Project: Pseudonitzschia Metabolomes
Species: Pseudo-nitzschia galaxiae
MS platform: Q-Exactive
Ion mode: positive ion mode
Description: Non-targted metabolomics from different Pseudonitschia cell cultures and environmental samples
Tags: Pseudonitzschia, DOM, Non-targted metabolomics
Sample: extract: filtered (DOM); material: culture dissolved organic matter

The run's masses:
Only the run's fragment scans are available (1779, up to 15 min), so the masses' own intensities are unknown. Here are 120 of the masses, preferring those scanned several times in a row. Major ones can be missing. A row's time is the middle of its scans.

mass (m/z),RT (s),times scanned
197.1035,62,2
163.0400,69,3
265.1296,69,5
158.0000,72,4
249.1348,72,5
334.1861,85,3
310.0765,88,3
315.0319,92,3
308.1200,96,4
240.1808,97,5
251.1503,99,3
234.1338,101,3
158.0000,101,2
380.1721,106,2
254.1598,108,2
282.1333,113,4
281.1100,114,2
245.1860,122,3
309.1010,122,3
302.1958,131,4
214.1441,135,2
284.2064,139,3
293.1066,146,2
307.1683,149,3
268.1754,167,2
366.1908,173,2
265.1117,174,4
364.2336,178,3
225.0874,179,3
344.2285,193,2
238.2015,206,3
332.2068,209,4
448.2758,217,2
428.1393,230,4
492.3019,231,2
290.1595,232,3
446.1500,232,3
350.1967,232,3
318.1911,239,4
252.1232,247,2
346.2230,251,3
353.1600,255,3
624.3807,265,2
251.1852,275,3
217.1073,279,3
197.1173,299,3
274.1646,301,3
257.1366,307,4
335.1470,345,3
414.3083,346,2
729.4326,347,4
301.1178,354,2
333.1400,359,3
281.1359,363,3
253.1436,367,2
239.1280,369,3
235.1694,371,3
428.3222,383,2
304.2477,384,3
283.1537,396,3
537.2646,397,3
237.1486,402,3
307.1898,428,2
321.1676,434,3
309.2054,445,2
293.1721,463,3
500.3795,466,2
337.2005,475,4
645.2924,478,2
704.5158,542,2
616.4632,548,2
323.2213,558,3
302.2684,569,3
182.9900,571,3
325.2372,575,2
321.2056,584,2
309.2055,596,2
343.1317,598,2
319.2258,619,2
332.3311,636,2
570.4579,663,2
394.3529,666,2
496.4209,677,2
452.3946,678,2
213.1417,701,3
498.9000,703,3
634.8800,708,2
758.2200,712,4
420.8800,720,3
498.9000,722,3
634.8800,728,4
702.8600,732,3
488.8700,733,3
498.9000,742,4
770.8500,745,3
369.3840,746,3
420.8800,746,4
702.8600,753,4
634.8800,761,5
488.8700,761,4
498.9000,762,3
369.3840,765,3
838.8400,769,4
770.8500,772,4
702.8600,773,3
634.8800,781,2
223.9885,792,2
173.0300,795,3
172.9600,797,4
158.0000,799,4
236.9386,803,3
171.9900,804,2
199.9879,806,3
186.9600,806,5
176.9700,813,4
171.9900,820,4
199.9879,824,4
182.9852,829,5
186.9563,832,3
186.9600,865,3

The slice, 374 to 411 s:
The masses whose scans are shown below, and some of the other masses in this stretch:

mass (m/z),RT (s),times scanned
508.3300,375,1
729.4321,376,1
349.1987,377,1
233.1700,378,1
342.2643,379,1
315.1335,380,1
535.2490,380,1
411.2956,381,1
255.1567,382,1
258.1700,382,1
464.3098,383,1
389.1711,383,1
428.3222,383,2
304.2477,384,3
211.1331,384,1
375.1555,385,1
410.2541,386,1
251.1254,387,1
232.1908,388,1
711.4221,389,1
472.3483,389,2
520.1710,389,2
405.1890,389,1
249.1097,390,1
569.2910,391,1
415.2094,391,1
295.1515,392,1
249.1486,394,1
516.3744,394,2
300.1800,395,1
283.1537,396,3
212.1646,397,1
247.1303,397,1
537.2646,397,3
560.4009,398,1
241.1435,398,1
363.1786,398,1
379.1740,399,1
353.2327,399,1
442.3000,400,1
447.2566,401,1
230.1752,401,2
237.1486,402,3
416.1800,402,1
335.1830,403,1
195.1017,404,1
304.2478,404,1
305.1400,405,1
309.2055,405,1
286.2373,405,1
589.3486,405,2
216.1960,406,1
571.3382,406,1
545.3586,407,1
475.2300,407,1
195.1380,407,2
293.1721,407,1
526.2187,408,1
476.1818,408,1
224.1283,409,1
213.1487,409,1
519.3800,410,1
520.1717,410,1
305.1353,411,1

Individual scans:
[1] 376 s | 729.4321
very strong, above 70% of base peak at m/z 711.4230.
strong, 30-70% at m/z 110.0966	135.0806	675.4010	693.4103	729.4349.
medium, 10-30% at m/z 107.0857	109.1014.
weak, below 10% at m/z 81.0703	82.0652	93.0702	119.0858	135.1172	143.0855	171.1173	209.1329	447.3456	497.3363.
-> C40H61N2O10+; most likely C40H60N2O10 as [M+H]+. No structure assigned. Confidence 0.75.
Peak formulas, by exact mass:
729.4349 precursor
711.4230 C40H59N2O9+ loss of H2O
693.4103 C40H57N2O8+ loss of 2 H2O
675.4010 C40H55N2O7+ loss of 3 H2O
497.3363 C30H45N2O4+
209.1329 C16H17+
171.1173 C13H15+
143.0855 C11H11+
135.1172 C10H15+
135.0806 C9H11O+
119.0858 C9H11+
110.0966 C7H12N+
109.1014 C8H13+
107.0857 C8H11+
93.0702 C7H9+
82.0652 C5H8N+
81.0703 C6H9+

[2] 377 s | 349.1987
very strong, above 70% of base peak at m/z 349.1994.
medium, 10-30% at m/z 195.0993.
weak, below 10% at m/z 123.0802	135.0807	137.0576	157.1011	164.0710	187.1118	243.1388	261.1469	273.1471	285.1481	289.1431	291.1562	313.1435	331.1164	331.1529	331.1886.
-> Mass differences fit H2O to 331.1886. Low-mass fragments fit 157.1011 C12H13+, 135.0807 C9H11O+. Candidate ion formulas, none certain: C18H30NaO5+ 0.14. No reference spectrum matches.

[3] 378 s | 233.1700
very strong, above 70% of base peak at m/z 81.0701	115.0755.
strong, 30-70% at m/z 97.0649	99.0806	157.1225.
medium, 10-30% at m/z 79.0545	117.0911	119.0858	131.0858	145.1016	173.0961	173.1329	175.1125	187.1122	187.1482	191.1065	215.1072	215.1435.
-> Low-mass fragments fit 99.0806 C6H11O+. No formula scored well. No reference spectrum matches.

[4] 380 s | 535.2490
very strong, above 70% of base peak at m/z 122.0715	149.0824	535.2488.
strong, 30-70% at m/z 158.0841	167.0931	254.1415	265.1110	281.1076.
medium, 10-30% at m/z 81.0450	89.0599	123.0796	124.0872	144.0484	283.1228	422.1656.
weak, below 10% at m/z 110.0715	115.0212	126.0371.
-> Low-mass fragments fit 89.0599 C4H9O2+, 81.0450 C4H5N2+. Often a marker: 89.0599 (polyethylene glycol unit); isomers are possible. No formula scored well. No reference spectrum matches.

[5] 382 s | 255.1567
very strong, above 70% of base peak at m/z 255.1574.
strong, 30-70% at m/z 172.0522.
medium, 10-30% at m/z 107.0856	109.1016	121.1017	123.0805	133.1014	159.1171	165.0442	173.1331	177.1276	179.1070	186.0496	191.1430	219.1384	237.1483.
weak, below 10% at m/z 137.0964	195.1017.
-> Composition C12H24NaO4+; not identified further. This ion alone may not settle the call.

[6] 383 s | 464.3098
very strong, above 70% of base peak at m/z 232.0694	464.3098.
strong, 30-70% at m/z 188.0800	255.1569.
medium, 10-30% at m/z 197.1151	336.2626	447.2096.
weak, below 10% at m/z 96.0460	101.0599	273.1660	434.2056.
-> C23H43N3NaO5+; most likely C23H43N3O5 as [M+Na]+. No structure assigned. This ion alone may not settle the call. Confidence 0.82.
Peak formulas, by exact mass:
464.3098 precursor
336.2626 C17H35N3NaO2+ loss of C6H8O3
255.1569 C12H24NaO4+
197.1151 C9H18NaO3+
188.0800 C8H11N3NaO+

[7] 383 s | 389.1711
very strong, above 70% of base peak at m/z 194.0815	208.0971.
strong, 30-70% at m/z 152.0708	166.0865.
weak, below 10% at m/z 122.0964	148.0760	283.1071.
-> C20H25N2O6+; most likely C20H24N2O6 as [M+H]+. No structure assigned. Confidence 0.87.
Chance of each structure for C20H24N2O6 [M+H]+:
0.45 COC(=O)CCc1c(Cc2[nH]c(C=O)c(C)c2CCC(=O)O)[nH]c(C=O)c1C
0.55 none of these
Peak formulas, by exact mass:
283.1071 C16H15N2O3+ loss of C4H10O3
208.0971 C11H14NO3+ loss of C9H11NO3
194.0815 C10H12NO3+ loss of C10H13NO3
166.0865 C9H12NO2+
152.0708 C8H10NO2+

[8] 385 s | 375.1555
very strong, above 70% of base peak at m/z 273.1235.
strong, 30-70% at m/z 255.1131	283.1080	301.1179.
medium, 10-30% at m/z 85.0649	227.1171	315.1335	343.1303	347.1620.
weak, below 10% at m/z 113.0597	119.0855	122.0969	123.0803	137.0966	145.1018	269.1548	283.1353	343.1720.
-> C19H23N2O6+; most likely C19H22N2O6 as [M+H]+. No structure assigned. Confidence 0.86.
Peak formulas, by exact mass:
347.1620 C18H23N2O5+ loss of CO
343.1303 C18H19N2O5+ loss of CH4O
315.1335 C17H19N2O4+ loss of C2H4O2
301.1179 C16H17N2O4+ loss of C3H6O2
283.1080 C16H15N2O3+ loss of C3H8O3
273.1235 C15H17N2O3+ loss of C4H6O3
255.1131 C15H15N2O2+ loss of C4H8O4
227.1171 C14H15N2O+ loss of C5H8O5
145.1018 C11H13+
119.0855 C9H11+
85.0649 C5H9O+

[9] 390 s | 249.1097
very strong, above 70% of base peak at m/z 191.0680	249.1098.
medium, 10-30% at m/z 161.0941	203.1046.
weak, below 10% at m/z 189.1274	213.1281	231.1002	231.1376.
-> C12H18NaO4+; most likely C12H18O4 as [M+Na]+. No structure assigned. Confidence 0.97.
Peak formulas, by exact mass:
249.1098 precursor
231.1002 C12H16NaO3+ loss of H2O
203.1046 C11H16NaO2+ loss of CH2O2
191.0680 C9H12NaO3+ loss of C3H6O
161.0941 C9H14NaO+ loss of C3H4O3

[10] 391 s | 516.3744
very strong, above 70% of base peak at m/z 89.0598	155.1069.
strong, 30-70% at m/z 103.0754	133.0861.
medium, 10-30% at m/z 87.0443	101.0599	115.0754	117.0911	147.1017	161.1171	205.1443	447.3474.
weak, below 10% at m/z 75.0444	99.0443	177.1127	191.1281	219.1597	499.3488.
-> C24H54NO10+; most likely C24H50O10 as [M+NH4]+. No structure assigned. Confidence 0.96. Class: Organooxygen compounds.
Peak formulas, by exact mass:
499.3488 C24H51O10+ loss of NH3
219.1597 C11H23O4+
205.1443 C10H21O4+
191.1281 C9H19O4+
177.1127 C8H17O4+
161.1171 C8H17O3+
155.1069 C9H15O2+
147.1017 C7H15O3+
133.0861 C6H13O3+
117.0911 C6H13O2+
115.0754 C6H11O2+
103.0754 C5H11O2+
101.0599 C5H9O2+
99.0443 C5H7O2+
89.0598 C4H9O2+
87.0443 C4H7O2+
75.0444 C3H7O2+

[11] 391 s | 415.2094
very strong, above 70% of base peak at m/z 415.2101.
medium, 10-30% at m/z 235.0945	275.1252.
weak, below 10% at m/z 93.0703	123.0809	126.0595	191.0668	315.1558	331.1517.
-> C22H32NaO6+; most likely C22H32O6 as [M+Na]+. No structure assigned. Confidence 0.99.
Peak formulas, by exact mass:
415.2101 precursor
331.1517 C17H24NaO5+ loss of C5H8O
315.1558 C17H24NaO4+ loss of C5H8O2
275.1252 C14H20NaO4+ loss of C8H12O2
235.0945 C11H16NaO4+ loss of C11H16O2
123.0809 C8H11O+

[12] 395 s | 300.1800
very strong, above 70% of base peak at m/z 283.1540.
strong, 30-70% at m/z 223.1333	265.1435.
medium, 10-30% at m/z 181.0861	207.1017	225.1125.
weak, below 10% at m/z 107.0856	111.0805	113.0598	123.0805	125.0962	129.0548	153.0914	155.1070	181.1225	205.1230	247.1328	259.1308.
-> C15H26NO5+; most likely C15H22O5 as [M+NH4]+. No structure assigned. Confidence 0.99.
Peak formulas, by exact mass:
283.1540 C15H23O5+ loss of NH3
265.1435 C15H21O4+ loss of H2O + NH3
247.1328 C15H19O3+ loss of 2 H2O + NH3
225.1125 C12H17O4+ loss of C3H9NO
223.1333 C13H19O3+ loss of C2H7NO2
207.1017 C12H15O3+
205.1230 C13H17O2+
181.1225 C11H17O2+ loss of C4H9NO3
181.0861 C10H13O3+ loss of C5H13NO2
155.1070 C9H15O2+ loss of C6H11NO3
153.0914 C9H13O2+ loss of C6H13NO3
129.0548 C6H9O3+ loss of C9H17NO2
125.0962 C8H13O+ loss of C7H13NO4
123.0805 C8H11O+ loss of C7H15NO4
113.0598 C6H9O2+ loss of C9H17NO3
111.0805 C7H11O+ loss of C8H15NO4
107.0856 C8H11+ loss of C7H15NO5

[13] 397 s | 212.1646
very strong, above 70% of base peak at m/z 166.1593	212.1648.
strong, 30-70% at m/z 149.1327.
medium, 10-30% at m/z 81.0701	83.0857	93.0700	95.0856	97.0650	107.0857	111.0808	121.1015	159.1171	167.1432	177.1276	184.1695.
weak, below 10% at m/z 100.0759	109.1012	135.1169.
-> Composition C12H22NO2+; not identified further. Confidence 1.00.
Peak formulas, by exact mass:
212.1648 precursor
184.1695 C11H22NO+ loss of CO
177.1276 C12H17O+ loss of H2O + NH3
167.1432 C11H19O+ loss of CH3NO
166.1593 C11H20N+ loss of CH2O2
159.1171 C12H15+ loss of 2 H2O + NH3
149.1327 C11H17+ loss of CH5NO2
135.1169 C10H15+ loss of C2H7NO2
121.1015 C9H13+ loss of C3H9NO2
111.0808 C7H11O+ loss of C5H11NO
109.1012 C8H13+ loss of C4H9NO2
107.0857 C8H11+ loss of C4H11NO2
100.0759 C5H10NO+ loss of C7H12O
97.0650 C6H9O+ loss of C6H13NO
95.0856 C7H11+ loss of C5H11NO2
93.0700 C7H9+ loss of C5H13NO2
83.0857 C6H11+ loss of C6H11NO2
81.0701 C6H9+ loss of C6H13NO2

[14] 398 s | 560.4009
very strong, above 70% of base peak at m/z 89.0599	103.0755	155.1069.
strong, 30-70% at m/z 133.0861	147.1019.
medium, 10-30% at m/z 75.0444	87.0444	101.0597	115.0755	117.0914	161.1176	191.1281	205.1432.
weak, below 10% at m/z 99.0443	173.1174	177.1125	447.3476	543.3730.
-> C26H58NO11+; most likely C26H54O11 as [M+NH4]+. No structure assigned. Confidence 0.93. Class: Organooxygen compounds.
Peak formulas, by exact mass:
543.3730 C26H55O11+ loss of NH3
205.1432 C10H21O4+
191.1281 C9H19O4+
177.1125 C8H17O4+
173.1174 C9H17O3+
161.1176 C8H17O3+
155.1069 C9H15O2+
147.1019 C7H15O3+
133.0861 C6H13O3+
117.0914 C6H13O2+
115.0755 C6H11O2+
103.0755 C5H11O2+
101.0597 C5H9O2+
99.0443 C5H7O2+
89.0599 C4H9O2+
87.0444 C4H7O2+
75.0444 C3H7O2+

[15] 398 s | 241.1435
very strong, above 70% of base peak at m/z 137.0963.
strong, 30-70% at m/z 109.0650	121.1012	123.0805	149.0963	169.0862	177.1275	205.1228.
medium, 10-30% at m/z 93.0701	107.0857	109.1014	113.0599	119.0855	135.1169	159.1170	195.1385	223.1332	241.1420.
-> Composition C13H21O4+; not identified further. Confidence 0.99.
Peak formulas, by exact mass:
241.1420 precursor
223.1332 C13H19O3+ loss of H2O
205.1228 C13H17O2+ loss of 2 H2O
195.1385 C12H19O2+ loss of CH2O2
177.1275 C12H17O+ loss of CH2O2 + H2O
169.0862 C9H13O3+ loss of C4H8O
159.1170 C12H15+
149.0963 C10H13O+ loss of C3H8O3
137.0963 C9H13O+ loss of C4H8O3
135.1169 C10H15+ loss of C3H6O4
123.0805 C8H11O+ loss of C5H10O3
121.1012 C9H13+ loss of C4H8O4
119.0855 C9H11+ loss of C4H10O4
113.0599 C6H9O2+ loss of C7H12O2
109.1014 C8H13+ loss of C5H8O4
109.0650 C7H9O+ loss of C6H12O3
107.0857 C8H11+ loss of C5H10O4
93.0701 C7H9+ loss of C6H12O4

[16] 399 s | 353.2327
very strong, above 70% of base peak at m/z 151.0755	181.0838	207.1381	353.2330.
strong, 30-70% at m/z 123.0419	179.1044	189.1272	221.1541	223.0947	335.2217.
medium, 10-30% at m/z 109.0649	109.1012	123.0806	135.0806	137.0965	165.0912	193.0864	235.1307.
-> Composition C20H33O5+; not identified further. Confidence 0.99.
Peak formulas, by exact mass:
353.2330 precursor
335.2217 C20H31O4+ loss of H2O
221.1541 C14H21O2+ loss of C6H12O3
207.1381 C13H19O2+ loss of C7H14O3
193.0864 C11H13O3+ loss of C9H20O2
189.1272 C13H17O+ loss of C7H16O4
165.0912 C10H13O2+ loss of C10H20O3
151.0755 C9H11O2+
137.0965 C9H13O+
135.0806 C9H11O+
123.0806 C8H11O+
109.1012 C8H13+
109.0649 C7H9O+

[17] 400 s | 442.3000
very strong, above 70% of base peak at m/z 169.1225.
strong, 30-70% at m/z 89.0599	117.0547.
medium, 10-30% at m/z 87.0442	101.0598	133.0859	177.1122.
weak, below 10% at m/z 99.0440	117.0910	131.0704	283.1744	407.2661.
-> C20H44NO9+; most likely C20H40O9 as [M+NH4]+. No structure assigned. Confidence 0.97.
Peak formulas, by exact mass:
407.2661 C20H39O8+ loss of H2O + NH3
283.1744 C12H27O7+ loss of C8H17NO2
177.1122 C8H17O4+
169.1225 C10H17O2+
133.0859 C6H13O3+
131.0704 C6H11O3+
117.0910 C6H13O2+
117.0547 C5H9O3+
101.0598 C5H9O2+
99.0440 C5H7O2+
89.0599 C4H9O2+
87.0442 C4H7O2+

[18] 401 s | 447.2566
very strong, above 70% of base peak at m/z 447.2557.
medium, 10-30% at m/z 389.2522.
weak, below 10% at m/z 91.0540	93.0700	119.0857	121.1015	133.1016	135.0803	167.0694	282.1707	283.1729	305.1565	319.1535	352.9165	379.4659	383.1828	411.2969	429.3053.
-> Elutes with scan 17, and the two masses fit one molecule, C20H40O9, as [M+NH4]+ there and [M+Na]+ here. The ion is then C20H40NaO9+.

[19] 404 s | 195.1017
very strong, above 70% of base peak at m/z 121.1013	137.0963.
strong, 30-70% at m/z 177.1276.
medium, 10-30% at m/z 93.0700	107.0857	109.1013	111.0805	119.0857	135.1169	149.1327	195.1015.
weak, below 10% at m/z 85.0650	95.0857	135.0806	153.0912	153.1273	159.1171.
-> C11H15O3+; most likely C11H14O3 as [M+H]+. No structure assigned. Confidence 0.92.
Peak formulas, by exact mass:
195.1015 precursor
153.0912 C9H13O2+ loss of C2H2O
137.0963 C9H13O+ loss of C2H2O2
121.1013 C9H13+ loss of C2H2O3
119.0857 C9H11+ loss of C2H4O3
111.0805 C7H11O+ loss of C4H4O2
109.1013 C8H13+ loss of C3H2O3
107.0857 C8H11+ loss of C3H4O3
95.0857 C7H11+ loss of C4H4O3
93.0700 C7H9+ loss of C4H6O3
85.0650 C5H9O+ loss of C6H6O2

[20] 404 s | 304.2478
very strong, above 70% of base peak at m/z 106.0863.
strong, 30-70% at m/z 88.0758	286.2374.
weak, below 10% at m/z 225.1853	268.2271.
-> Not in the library, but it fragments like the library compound (O=C(CCCCCCCCCO)N(CCO)CCO) offset by +28.0313 = +C2H4. Ion C16H34NO4+, neutral C16H33NO4. The scaffold is a hypothesis.
Peak formulas, by exact mass:
286.2374 C16H32NO3+ loss of H2O
268.2271 C16H30NO2+ loss of 2 H2O
106.0863 C4H12NO2+ loss of C12H22O2
88.0758 C4H10NO+

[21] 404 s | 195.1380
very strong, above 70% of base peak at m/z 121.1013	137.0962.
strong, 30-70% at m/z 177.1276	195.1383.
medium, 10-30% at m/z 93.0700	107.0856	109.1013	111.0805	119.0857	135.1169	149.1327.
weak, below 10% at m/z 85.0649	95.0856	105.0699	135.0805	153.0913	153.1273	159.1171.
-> Composition C12H19O2+; not identified further. Confidence 1.00.
Peak formulas, by exact mass:
195.1383 precursor
177.1276 C12H17O+ loss of H2O
159.1171 C12H15+ loss of 2 H2O
153.0913 C9H13O2+ loss of C3H6
149.1327 C11H17+ loss of CH2O2
137.0962 C9H13O+ loss of C3H6O
135.1169 C10H15+ loss of C2H4O2
121.1013 C9H13+ loss of C3H6O2
119.0857 C9H11+ loss of C3H8O2
111.0805 C7H11O+ loss of C5H8O
109.1013 C8H13+ loss of C4H6O2
107.0856 C8H11+ loss of C4H8O2
95.0856 C7H11+ loss of C5H8O2
93.0700 C7H9+ loss of C5H10O2
85.0649 C5H9O+ loss of C7H10O

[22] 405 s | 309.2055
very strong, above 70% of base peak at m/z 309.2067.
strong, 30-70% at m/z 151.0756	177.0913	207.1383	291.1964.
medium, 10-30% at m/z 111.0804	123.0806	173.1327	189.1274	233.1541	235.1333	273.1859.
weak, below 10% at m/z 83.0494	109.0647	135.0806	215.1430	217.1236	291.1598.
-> Best ion formula, uncertain: C18H29O4+. This ion alone may not settle the call. Confidence 0.87.
Peak formulas, by exact mass:
309.2067 precursor
291.1964 C18H27O3+ loss of H2O
273.1859 C18H25O2+ loss of 2 H2O
235.1333 C14H19O3+ loss of C4H10O
233.1541 C15H21O2+ loss of C3H8O2
215.1430 C15H19O+
207.1383 C13H19O2+ loss of C5H10O2
189.1274 C13H17O+ loss of C5H12O3
177.0913 C11H13O2+ loss of C7H16O2
173.1327 C13H17+ loss of C5H12O4
151.0756 C9H11O2+ loss of C9H18O2
135.0806 C9H11O+ loss of C9H18O3
123.0806 C8H11O+ loss of C10H18O3
111.0804 C7H11O+ loss of C11H18O3
109.0647 C7H9O+
83.0494 C5H7O+

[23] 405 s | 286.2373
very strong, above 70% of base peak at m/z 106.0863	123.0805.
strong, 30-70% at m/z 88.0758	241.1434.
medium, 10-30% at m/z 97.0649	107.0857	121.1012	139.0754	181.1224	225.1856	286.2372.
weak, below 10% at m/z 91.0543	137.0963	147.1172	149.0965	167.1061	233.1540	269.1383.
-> C16H32NO3+; most likely C16H31NO3 as [M+H]+. No structure assigned. Confidence 0.85.
Peak formulas, by exact mass:
286.2372 precursor
225.1856 C14H25O2+ loss of C2H7NO
149.0965 C10H13O+
147.1172 C11H15+
139.0754 C8H11O2+
137.0963 C9H13O+
123.0805 C8H11O+
121.1012 C9H13+
107.0857 C8H11+
106.0863 C4H12NO2+ loss of C12H20O
97.0649 C6H9O+ loss of C10H23NO2
91.0543 C7H7+
88.0758 C4H10NO+ loss of C12H22O2

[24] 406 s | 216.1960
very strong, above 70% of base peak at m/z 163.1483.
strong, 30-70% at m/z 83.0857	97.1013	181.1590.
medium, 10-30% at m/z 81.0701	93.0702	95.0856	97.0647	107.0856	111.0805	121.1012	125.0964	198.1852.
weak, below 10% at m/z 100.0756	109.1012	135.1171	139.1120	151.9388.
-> Composition C12H26NO2+; not identified further. Confidence 1.00.
Peak formulas, by exact mass:
198.1852 C12H24NO+ loss of H2O
181.1590 C12H21O+ loss of H2O + NH3
163.1483 C12H19+ loss of 2 H2O + NH3
139.1120 C9H15O+
135.1171 C10H15+
121.1012 C9H13+
111.0805 C7H11O+
109.1012 C8H13+
107.0856 C8H11+
100.0756 C5H10NO+ loss of C7H16O
97.1013 C7H13+ loss of C5H13NO2
97.0647 C6H9O+
95.0856 C7H11+
93.0702 C7H9+
83.0857 C6H11+ loss of C6H15NO2
81.0701 C6H9+

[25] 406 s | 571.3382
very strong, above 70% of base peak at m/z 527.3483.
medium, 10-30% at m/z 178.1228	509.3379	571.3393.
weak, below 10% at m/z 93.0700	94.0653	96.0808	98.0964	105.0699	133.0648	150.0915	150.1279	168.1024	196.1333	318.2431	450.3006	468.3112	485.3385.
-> C32H47N2O7+; most likely C32H46N2O7 as [M+H]+. No structure assigned. Confidence 0.90.
Peak formulas, by exact mass:
571.3393 precursor
527.3483 C31H47N2O5+ loss of CO2
509.3379 C31H45N2O4+ loss of CH2O3
485.3385 C29H45N2O4+ loss of C3H2O3
450.3006 C29H40NO3+ loss of C3H7NO4
318.2431 C20H32NO2+
178.1228 C11H16NO+
150.1279 C10H16N+
150.0915 C9H12NO+
133.0648 C9H9O+
105.0699 C8H9+
96.0808 C6H10N+
94.0653 C6H8N+

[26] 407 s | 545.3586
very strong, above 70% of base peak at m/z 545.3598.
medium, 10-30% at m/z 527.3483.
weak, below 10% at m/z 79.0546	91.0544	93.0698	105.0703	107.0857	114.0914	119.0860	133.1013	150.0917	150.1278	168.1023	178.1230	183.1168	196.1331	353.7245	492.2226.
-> Composition C31H49N2O6+; not identified further. Confidence 0.96.
Chance of each structure for C31H48N2O6 [M+H]+:
0.05 CCC=CC(=O)NC1CC(C)C(CC=C(C)C=CC2OC(CC(=O)NC3CCCC3)CC3(CO3)C2O)OC1C
0.04 CC1(C)CC(C(CC(=O)O)NC(=O)CON=C2C=C3CCC4C(CCC5(C)C(O)CCC45)C3(C)CC2)CCO1
0.04 C=C1CC(CC(=O)NC2CCC2)OC(C=CC(C)=CCC2OC(C)C(NC(=O)C=CC(C)OC)CC2C)C1O
0.87 none of these
Peak formulas, by exact mass:
545.3598 precursor
527.3483 C31H47N2O5+ loss of H2O
196.1331 C11H18NO2+
183.1168 C14H15+
178.1230 C11H16NO+
168.1023 C9H14NO2+
150.1278 C10H16N+
150.0917 C9H12NO+
133.1013 C10H13+
119.0860 C9H11+
114.0914 C6H12NO+
107.0857 C8H11+
105.0703 C8H9+
93.0698 C7H9+
91.0544 C7H7+
79.0546 C6H7+

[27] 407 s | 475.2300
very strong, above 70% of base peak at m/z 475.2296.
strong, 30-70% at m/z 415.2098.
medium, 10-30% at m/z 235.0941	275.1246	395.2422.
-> C24H36NaO8+; most likely C24H36O8 as [M+Na]+. No structure assigned. Confidence 0.98.
Chance of each structure for C24H36O8 [M+Na]+:
0.06 Botcinin J, CCCCCCC(=O)C=CC(=O)OC1C(C)OC2(C)C(OC(C)=O)C(C)C(=O)OC2C1C
0.04 Forskolin J, C=CC1(C)CC(=O)C2(O)C(C)(O1)C(OC(C)=O)C(OC(C)=O)C1C(C)(C)CCC(O)C12C
0.90 none of these
Peak formulas, by exact mass:
475.2296 precursor
415.2098 C22H32NaO6+ loss of C2H4O2
275.1246 C14H20NaO4+
235.0941 C11H16NaO4+

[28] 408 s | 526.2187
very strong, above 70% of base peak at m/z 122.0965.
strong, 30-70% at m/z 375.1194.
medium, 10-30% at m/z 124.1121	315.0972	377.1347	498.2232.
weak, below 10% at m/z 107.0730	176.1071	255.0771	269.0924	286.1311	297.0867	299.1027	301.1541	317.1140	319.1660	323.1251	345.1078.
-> Best ion formula, uncertain: C27H32N3O8+. Confidence 0.61.
Peak formulas, by exact mass:
498.2232 C26H32N3O7+ loss of CO
377.1347 C18H21N2O7+ loss of C9H11NO
375.1194 C18H19N2O7+ loss of C9H13NO
345.1078 C17H17N2O6+ loss of C10H15NO2
317.1140 C16H17N2O5+
315.0972 C16H15N2O5+
301.1541 C17H21N2O3+
269.0924 C15H13N2O3+
124.1121 C8H14N+
122.0965 C8H12N+

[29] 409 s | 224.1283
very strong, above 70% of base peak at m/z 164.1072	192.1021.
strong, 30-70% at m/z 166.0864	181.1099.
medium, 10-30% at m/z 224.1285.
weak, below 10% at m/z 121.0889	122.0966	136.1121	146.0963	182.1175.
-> Composition C12H18NO3+; not identified further. Confidence 1.00.
Peak formulas, by exact mass:
224.1285 precursor
192.1021 C11H14NO2+ loss of CH4O
181.1099 C10H15NO2+•
166.0864 C9H12NO2+ loss of C3H6O
164.1072 C10H14NO+ loss of C2H4O2
146.0963 C10H12N+ loss of C2H6O3
136.1121 C9H14N+ loss of C3H4O3
122.0966 C8H12N+ loss of C4H6O3

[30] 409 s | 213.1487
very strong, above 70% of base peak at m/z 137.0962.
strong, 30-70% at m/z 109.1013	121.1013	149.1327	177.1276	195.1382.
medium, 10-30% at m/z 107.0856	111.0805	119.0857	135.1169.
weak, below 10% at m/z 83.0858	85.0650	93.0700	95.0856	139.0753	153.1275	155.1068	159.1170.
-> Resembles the [M+H]+ spectrum of Loliolide (CC1(C)CC(O)CC2(C)OC(=O)C=C12, m/z 197.1172); the precursor differs by +CH4. That gives C12H20O3 ([M+H]+). The link is tentative.
Peak formulas, by exact mass:
195.1382 C12H19O2+ loss of H2O
177.1276 C12H17O+ loss of 2 H2O
159.1170 C12H15+ loss of 3 H2O
153.1275 C10H17O+ loss of C2H4O2
149.1327 C11H17+ loss of CH2O2 + H2O
139.0753 C8H11O2+ loss of C4H10O
137.0962 C9H13O+ loss of C3H8O2
135.1169 C10H15+ loss of C2H6O3
121.1013 C9H13+ loss of C3H8O3
119.0857 C9H11+
111.0805 C7H11O+ loss of C5H10O2
109.1013 C8H13+ loss of C4H8O3
107.0856 C8H11+ loss of C4H10O3
95.0856 C7H11+ loss of C5H10O3
93.0700 C7H9+ loss of C5H12O3

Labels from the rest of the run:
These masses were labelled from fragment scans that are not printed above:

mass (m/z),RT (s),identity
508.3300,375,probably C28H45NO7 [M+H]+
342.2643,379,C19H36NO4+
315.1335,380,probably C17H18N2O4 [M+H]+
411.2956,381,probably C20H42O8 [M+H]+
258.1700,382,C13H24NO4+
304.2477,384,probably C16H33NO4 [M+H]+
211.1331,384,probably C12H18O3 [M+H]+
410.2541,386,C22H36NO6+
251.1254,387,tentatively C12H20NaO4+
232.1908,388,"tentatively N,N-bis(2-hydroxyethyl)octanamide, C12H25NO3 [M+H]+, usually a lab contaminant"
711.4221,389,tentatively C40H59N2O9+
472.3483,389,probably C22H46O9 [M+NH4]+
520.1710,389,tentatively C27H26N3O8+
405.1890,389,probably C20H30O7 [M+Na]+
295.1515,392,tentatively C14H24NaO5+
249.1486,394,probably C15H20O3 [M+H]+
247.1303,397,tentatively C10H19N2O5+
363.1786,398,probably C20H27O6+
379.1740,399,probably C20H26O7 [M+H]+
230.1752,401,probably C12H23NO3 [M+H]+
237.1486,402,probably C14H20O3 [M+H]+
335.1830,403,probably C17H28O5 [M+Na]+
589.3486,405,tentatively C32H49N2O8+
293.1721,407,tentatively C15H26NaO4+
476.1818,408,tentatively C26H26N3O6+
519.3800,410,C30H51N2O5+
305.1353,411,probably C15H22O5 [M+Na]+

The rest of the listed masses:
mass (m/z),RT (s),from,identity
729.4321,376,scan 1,probably C40H60N2O10 [M+H]+
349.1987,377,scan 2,unknown
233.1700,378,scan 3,unknown
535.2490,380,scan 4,unknown
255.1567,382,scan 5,probably C12H24NaO4+
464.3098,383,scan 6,probably C23H43N3O5 [M+Na]+
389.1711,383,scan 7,probably C20H24N2O6 [M+H]+
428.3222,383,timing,probably [M+NH4]+ of the molecule that gives 411.2956 (C20H42O8)
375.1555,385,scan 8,probably C19H22N2O6 [M+H]+
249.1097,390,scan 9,probably C12H18O4 [M+Na]+
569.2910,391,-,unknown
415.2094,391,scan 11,probably C22H32O6 [M+Na]+
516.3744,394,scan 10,probably C24H50O10 [M+NH4]+
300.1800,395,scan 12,probably C15H22O5 [M+NH4]+
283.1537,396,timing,probably [M+H]+ of the molecule that gives 300.1800 (C15H22O5)
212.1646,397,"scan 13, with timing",probably [M+H-H2O]+ of the molecule that gives 230.1752 (C12H23NO3)
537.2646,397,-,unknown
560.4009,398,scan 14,probably C26H54O11 [M+NH4]+
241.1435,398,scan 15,C13H21O4+
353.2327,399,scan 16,C20H33O5+
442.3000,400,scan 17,probably C20H40O9 [M+NH4]+
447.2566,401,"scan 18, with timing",probably [M+Na]+ of the molecule that gives 442.3000 (C20H40O9)
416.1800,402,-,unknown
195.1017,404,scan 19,probably C11H14O3 [M+H]+
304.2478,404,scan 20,C16H34NO4+
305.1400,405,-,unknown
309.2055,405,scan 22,tentatively C18H29O4+
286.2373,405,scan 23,probably C16H31NO3 [M+H]+
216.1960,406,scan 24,C12H26NO2+
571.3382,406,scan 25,probably C32H46N2O7 [M+H]+
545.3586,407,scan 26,C31H49N2O6+
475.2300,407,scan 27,probably C24H36O8 [M+Na]+
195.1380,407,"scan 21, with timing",probably [M+H-H2O]+ of the molecule that gives 213.1487 (C12H20O3)
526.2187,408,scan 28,tentatively C27H32N3O8+
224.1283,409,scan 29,C12H18NO3+
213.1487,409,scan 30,probably C12H20O3 [M+H]+
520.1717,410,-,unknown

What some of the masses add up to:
- At 381 s, 2 masses probably come from one molecule, C20H42O8: 411.2956 [M+H]+ and 428.3222 [M+NH4]+.
- At 395 s, 2 masses probably come from one molecule, C15H22O5: 300.1800 [M+NH4]+ and 283.1537 [M+H]+.
- At 400 s, 2 masses probably come from one molecule, C20H40O9: 442.3000 [M+NH4]+ and 447.2566 [M+Na]+.
- At 401 s, 2 masses probably come from one molecule, C12H23NO3: 230.1752 [M+H]+ and 212.1646 [M+H-H2O]+.
- At 409 s, 2 masses probably come from one molecule, C12H20O3: 213.1487 [M+H]+ and 195.1380 [M+H-H2O]+.